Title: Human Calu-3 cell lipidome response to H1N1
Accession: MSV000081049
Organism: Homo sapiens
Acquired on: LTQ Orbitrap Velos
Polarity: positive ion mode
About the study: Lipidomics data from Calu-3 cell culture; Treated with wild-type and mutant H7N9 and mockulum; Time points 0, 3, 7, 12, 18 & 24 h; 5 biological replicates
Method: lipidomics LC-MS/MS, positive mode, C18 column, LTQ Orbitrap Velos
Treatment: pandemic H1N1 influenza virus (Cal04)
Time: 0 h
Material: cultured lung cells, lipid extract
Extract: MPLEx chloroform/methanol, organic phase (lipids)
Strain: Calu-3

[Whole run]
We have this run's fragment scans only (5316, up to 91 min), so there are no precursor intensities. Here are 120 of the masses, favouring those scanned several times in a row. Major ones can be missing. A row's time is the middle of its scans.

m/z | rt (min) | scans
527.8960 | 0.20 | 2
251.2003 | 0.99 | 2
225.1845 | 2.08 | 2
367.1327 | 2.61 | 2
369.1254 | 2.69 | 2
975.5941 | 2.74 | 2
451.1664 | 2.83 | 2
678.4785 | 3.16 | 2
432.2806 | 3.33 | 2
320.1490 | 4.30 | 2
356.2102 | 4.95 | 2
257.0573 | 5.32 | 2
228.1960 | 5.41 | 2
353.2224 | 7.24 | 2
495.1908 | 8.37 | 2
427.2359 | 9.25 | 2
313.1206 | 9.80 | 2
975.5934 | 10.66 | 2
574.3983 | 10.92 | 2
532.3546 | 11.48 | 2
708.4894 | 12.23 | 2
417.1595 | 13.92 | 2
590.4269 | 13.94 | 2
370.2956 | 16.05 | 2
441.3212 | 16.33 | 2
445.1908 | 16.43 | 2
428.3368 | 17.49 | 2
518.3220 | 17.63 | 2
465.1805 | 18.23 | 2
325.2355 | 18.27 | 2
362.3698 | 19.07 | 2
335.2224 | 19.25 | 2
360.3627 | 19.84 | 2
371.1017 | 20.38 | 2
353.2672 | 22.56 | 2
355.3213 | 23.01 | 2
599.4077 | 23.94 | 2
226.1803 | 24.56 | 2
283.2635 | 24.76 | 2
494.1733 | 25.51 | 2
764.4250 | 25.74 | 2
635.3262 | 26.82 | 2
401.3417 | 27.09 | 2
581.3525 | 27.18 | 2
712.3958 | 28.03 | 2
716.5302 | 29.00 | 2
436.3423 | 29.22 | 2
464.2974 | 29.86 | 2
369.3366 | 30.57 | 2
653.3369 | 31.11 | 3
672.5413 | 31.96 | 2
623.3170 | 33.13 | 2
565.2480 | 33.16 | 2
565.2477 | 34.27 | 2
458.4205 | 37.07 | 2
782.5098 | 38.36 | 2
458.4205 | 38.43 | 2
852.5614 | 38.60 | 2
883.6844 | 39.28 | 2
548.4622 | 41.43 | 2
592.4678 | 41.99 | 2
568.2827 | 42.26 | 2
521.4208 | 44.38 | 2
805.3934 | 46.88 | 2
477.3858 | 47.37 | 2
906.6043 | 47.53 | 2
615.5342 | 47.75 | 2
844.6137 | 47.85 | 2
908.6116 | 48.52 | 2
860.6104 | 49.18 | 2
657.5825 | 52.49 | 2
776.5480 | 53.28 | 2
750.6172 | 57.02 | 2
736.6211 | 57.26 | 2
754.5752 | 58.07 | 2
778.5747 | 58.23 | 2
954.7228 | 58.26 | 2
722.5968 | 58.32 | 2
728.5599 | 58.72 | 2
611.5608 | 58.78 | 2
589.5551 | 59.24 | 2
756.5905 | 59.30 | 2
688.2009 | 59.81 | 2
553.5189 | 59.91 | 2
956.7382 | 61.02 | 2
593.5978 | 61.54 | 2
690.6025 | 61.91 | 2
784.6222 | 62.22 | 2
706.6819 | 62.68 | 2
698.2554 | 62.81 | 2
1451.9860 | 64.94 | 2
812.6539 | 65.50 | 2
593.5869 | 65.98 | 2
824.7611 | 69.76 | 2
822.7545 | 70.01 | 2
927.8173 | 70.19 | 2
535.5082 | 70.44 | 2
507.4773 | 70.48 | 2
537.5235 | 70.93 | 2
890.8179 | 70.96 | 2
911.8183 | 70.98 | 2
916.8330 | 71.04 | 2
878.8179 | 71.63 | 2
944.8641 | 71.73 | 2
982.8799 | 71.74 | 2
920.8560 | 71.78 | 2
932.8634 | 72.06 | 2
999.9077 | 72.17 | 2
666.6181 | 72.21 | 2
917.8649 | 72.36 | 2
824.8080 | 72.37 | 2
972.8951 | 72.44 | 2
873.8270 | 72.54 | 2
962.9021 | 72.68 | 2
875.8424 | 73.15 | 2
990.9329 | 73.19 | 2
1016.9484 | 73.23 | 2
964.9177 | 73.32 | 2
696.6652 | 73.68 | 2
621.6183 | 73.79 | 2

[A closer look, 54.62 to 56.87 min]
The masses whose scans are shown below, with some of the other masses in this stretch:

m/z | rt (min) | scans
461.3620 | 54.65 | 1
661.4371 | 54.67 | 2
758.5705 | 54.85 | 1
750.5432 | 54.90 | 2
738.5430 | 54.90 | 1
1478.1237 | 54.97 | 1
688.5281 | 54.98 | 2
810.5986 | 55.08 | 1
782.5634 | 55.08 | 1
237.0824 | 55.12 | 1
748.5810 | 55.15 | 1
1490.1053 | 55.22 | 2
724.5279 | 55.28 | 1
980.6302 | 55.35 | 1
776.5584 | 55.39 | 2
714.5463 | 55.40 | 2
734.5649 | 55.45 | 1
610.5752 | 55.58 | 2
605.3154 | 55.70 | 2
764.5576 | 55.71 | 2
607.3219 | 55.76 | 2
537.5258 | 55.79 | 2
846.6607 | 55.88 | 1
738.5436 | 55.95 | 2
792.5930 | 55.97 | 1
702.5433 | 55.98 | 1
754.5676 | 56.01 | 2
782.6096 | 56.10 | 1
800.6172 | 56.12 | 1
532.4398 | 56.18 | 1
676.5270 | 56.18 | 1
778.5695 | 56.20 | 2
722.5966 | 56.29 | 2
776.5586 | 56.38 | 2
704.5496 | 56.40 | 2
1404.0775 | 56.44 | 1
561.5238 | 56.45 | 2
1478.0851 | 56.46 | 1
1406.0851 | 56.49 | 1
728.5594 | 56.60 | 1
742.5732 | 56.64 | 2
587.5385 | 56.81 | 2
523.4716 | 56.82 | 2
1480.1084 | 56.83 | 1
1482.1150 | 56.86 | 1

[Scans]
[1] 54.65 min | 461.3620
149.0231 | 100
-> Best ion formula, uncertain: C29H49O4+. Estimated probability 0.55.
Assigned peaks:
149.0231 C8H5O3+
Possible structures for C29H48O4 [M+H]+ (probability):
1-O-decyl 2-O-undecyl benzene-1,2-dicarboxylate, CCCCCCCCCCCOC(=O)c1ccccc1C(=O)OCCCCCCCCCC, p=13%
1-O-hexadecyl 2-O-(3-methylbutyl) benzene-1,2-dicarboxylate, CCCCCCCCCCCCCCCCOC(=O)c1ccccc1C(=O)OCCC(C)C, p=5%
1-O-decyl 2-O-(9-methyldecyl) benzene-1,2-dicarboxylate, CCCCCCCCCCOC(=O)c1ccccc1C(=O)OCCCCCCCCC(C)C, p=5%
CCCCCCCCCCCCCOC(=O)c1ccccc1C(=O)OC(C)CCCC(C)C, p=4%
1-O-hexadecyl 2-O-(2-methylbutyl) benzene-1,2-dicarboxylate, CCCCCCCCCCCCCCCCOC(=O)c1ccccc1C(=O)OCC(C)CC, p=4%
something else, p=69%

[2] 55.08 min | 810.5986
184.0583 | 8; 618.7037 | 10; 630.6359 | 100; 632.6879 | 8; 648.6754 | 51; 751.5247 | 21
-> Best ion formula, uncertain: C46H85NO8P+. This scan alone may not settle the call.

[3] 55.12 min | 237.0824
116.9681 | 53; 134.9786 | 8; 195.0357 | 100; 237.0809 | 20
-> Likely inorganic or metal-containing ion. Estimated probability 0.93.

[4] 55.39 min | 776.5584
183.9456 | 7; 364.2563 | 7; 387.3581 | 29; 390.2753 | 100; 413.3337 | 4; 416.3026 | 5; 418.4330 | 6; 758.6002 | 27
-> Best ion formula, uncertain: C45H79NO7P+. Estimated probability 0.64.
Assigned peaks:
390.2753 C20H41NO4P+

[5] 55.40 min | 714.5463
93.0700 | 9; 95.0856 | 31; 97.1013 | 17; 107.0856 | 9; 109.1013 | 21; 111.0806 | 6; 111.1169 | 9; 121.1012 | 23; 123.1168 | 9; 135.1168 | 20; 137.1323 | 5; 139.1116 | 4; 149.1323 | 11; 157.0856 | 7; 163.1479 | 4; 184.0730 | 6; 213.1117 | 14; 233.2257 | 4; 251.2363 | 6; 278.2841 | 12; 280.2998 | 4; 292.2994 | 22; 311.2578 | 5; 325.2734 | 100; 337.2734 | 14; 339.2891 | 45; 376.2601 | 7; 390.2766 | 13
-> C40H77NO7P+; most likely C40H76NO7P as [M+H]+. No structure assigned. Estimated probability 0.98.
Assigned peaks:
93.0700 C7H9+
95.0856 C7H11+
97.1013 C7H13+
107.0856 C8H11+
109.1013 C8H13+
111.0806 C7H11O+
111.1169 C8H15+
121.1012 C9H13+
123.1168 C9H15+
135.1168 C10H15+
137.1323 C10H17+
139.1116 C9H15O+
149.1323 C11H17+
157.0856 C8H13O3+
163.1479 C12H19+
184.0730 C5H15NO4P+
213.1117 C11H17O4+
233.2257 C17H29+
251.2363 C17H31O+
278.2841 C19H36N+
280.2998 C19H38N+
292.2994 C20H38N+
311.2578 C19H35O3+
325.2734 C20H37O3+
337.2734 C21H37O3+
339.2891 C21H39O3+
376.2601 C19H39NO4P+
390.2766 C20H41NO4P+

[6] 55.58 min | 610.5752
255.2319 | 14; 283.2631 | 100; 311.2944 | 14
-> Best ion formula, uncertain: C38H76NO4+. Estimated probability 0.82.
Assigned peaks:
255.2319 C16H31O2+
283.2631 C18H35O2+
311.2944 C20H39O2+
Possible structures for C38H76NO4 [M]+ (probability):
bis(2-hexadecanoyloxyethyl)-dimethylazanium, CCCCCCCCCCCCCCCC(=O)OCC[N+](C)(C)CCOC(=O)CCCCCCCCCCCCCCC, p=36%
something else, p=64%

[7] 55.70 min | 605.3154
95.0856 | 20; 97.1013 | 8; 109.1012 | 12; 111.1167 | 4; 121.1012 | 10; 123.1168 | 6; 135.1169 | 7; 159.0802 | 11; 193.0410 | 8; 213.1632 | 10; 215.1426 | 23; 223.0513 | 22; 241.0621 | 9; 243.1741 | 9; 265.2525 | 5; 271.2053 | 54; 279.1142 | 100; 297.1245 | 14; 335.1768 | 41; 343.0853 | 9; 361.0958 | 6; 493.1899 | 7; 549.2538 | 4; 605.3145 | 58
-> Level 3: C33H50O6P2 | [M+H]+ | Bis (2,4-di-tert-butylphenyl) pentaerythritol diphosphite or isomer | CC(C)(C)c1ccc(OP2OCC3(CO2)COP(Oc2ccc(C(C)(C)C)cc2C(C)(C)C)OC3)c(C(C)(C)C)c1.
Assigned peaks:
159.0802 C11H11O+
213.1632 C16H21+
215.1426 C15H19O+
223.0513 C11H12O3P+
243.1741 C17H23O+
271.2053 C19H27O+
279.1142 C15H20O3P+
335.1768 C19H28O3P+
605.3145 C33H51O6P2+ precursor

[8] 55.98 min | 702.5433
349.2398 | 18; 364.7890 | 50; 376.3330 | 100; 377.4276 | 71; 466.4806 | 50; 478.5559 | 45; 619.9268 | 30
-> Probably PE 34:0, C39H78NO8P, as [M+H-H2O]+.

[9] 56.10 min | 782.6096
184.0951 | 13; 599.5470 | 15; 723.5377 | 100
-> Best ion formula, uncertain: C45H85NO7P+. This scan alone may not settle the call.

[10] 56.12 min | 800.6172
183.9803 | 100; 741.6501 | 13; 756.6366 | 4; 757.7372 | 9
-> Best ion formula, uncertain: C45H87NO8P+. Estimated probability 0.57. Likely class: Glycerophospholipids.

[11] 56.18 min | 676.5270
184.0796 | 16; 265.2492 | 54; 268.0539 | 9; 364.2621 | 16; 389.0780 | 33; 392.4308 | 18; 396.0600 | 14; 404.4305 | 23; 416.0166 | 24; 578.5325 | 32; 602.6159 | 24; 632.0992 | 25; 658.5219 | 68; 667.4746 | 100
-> The ion is C37H75NO7P+. This scan alone may not settle the call.

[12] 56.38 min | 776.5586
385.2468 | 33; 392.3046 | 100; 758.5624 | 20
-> Tentatively the lipid PE 40:5 (C45H80NO8P, [M+H-H2O]+). Estimated probability 0.61.

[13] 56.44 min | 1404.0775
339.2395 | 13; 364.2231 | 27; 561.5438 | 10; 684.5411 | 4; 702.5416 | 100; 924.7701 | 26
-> Best ion formula, uncertain: C78H153N2O14P2+. Another ion of the same compound would help confirm this. Much of the strong signal is not assigned to this ion.

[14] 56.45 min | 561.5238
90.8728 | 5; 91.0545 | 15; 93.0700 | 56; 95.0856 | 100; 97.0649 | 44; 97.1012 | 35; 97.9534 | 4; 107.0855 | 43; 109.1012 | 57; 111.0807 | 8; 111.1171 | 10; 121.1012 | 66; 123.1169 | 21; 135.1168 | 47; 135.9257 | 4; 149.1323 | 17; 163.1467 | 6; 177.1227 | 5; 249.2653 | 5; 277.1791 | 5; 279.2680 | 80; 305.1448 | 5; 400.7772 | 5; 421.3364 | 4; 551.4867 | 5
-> C37H69O3+; most likely C37H68O3 as [M+H]+. No structure assigned. Estimated probability 0.80.
Assigned peaks:
91.0545 C7H7+
93.0700 C7H9+
95.0856 C7H11+
97.0649 C6H9O+
97.1012 C7H13+
107.0855 C8H11+
109.1012 C8H13+
111.0807 C7H11O+
111.1171 C8H15+
121.1012 C9H13+
123.1169 C9H15+
135.1168 C10H15+
149.1323 C11H17+
279.2680 C19H35O+

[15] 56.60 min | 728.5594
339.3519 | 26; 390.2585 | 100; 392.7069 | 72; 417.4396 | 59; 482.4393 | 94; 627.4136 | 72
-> Best ion formula, uncertain: C41H79NO7P+. This scan alone may not settle the call.

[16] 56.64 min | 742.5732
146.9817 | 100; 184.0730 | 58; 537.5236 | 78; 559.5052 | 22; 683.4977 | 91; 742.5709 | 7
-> Best ion formula, uncertain: C40H82NNaO7P+. Estimated probability 0.71.
Assigned peaks:
146.9817 C2H5NaO4P+
537.5236 C35H69O3+
559.5052 C35H68NaO3+
683.4977 C37H73NaO7P+ loss of C3H9N
742.5709 C40H82NNaO7P+ precursor

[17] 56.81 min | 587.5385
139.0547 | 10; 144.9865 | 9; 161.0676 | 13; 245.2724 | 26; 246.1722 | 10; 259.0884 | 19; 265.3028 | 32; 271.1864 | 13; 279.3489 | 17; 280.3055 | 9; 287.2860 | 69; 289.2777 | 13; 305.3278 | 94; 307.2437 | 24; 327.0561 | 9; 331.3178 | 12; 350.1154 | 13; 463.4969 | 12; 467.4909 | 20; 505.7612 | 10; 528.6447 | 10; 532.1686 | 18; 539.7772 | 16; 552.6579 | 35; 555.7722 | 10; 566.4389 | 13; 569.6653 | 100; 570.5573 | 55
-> Best ion formula, uncertain: C39H71O3+. This scan alone may not settle the call. Much of the strong signal is not assigned to this ion.

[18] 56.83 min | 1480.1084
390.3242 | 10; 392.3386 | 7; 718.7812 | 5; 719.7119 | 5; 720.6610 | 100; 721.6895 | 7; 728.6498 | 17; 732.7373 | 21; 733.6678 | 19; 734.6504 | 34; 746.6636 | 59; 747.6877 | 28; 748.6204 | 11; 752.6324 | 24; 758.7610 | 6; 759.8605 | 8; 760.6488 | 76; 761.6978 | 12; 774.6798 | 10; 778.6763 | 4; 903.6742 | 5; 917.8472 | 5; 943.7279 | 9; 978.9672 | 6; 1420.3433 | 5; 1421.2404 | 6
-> Best ion formula, uncertain: C84H157N2O14P2+. Another ion of the same compound would help confirm this. Much of the strong signal is not assigned to this ion.

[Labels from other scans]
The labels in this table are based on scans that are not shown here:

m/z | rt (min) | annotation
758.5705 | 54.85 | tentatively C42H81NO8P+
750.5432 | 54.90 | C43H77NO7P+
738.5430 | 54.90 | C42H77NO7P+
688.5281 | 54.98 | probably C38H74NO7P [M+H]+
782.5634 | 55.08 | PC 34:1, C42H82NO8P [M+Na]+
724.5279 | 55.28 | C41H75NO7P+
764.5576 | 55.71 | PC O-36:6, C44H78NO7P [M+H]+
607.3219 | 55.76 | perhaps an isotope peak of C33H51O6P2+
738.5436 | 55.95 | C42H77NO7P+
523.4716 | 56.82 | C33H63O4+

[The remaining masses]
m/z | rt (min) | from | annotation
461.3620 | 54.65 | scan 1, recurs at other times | tentatively C29H49O4+ (perhaps background, or a peak's tail)
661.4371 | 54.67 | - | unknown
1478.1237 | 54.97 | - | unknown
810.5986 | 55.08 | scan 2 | tentatively C46H85NO8P+
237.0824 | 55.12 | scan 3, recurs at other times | probably an inorganic or metal-containing ion (perhaps background, or a peak's tail)
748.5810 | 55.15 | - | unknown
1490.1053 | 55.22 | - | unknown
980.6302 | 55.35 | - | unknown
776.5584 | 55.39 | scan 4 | tentatively C45H79NO7P+
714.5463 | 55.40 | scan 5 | probably C40H76NO7P [M+H]+
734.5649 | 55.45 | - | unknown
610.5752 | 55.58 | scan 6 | tentatively C38H76NO4+
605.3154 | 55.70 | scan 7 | tentatively Bis (2,4-di-tert-butylphenyl) pentaerythritol diphosphite or an isomer, C33H50O6P2 [M+H]+, usually a lab contaminant
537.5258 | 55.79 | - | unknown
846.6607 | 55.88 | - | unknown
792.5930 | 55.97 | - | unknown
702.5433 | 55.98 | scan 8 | likely PE 34:0, C39H78NO8P [M+H-H2O]+
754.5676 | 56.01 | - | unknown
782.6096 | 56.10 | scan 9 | tentatively C45H85NO7P+
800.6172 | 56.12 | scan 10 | tentatively C45H87NO8P+
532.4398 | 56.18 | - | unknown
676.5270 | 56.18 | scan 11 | probably C37H75NO7P+
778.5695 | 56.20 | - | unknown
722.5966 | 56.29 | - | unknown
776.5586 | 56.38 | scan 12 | tentatively PE 40:5, C45H80NO8P [M+H-H2O]+
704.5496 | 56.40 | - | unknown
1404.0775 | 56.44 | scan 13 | tentatively C78H153N2O14P2+ (the spectrum may be mixed)
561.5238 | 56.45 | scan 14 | probably C37H68O3 [M+H]+
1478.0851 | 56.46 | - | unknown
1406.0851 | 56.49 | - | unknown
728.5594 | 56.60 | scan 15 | tentatively C41H79NO7P+
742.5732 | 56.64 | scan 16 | tentatively C40H82NNaO7P+
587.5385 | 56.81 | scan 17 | tentatively C39H71O3+ (the spectrum may be mixed)
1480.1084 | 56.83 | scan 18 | tentatively C84H157N2O14P2+ (the spectrum may be mixed)
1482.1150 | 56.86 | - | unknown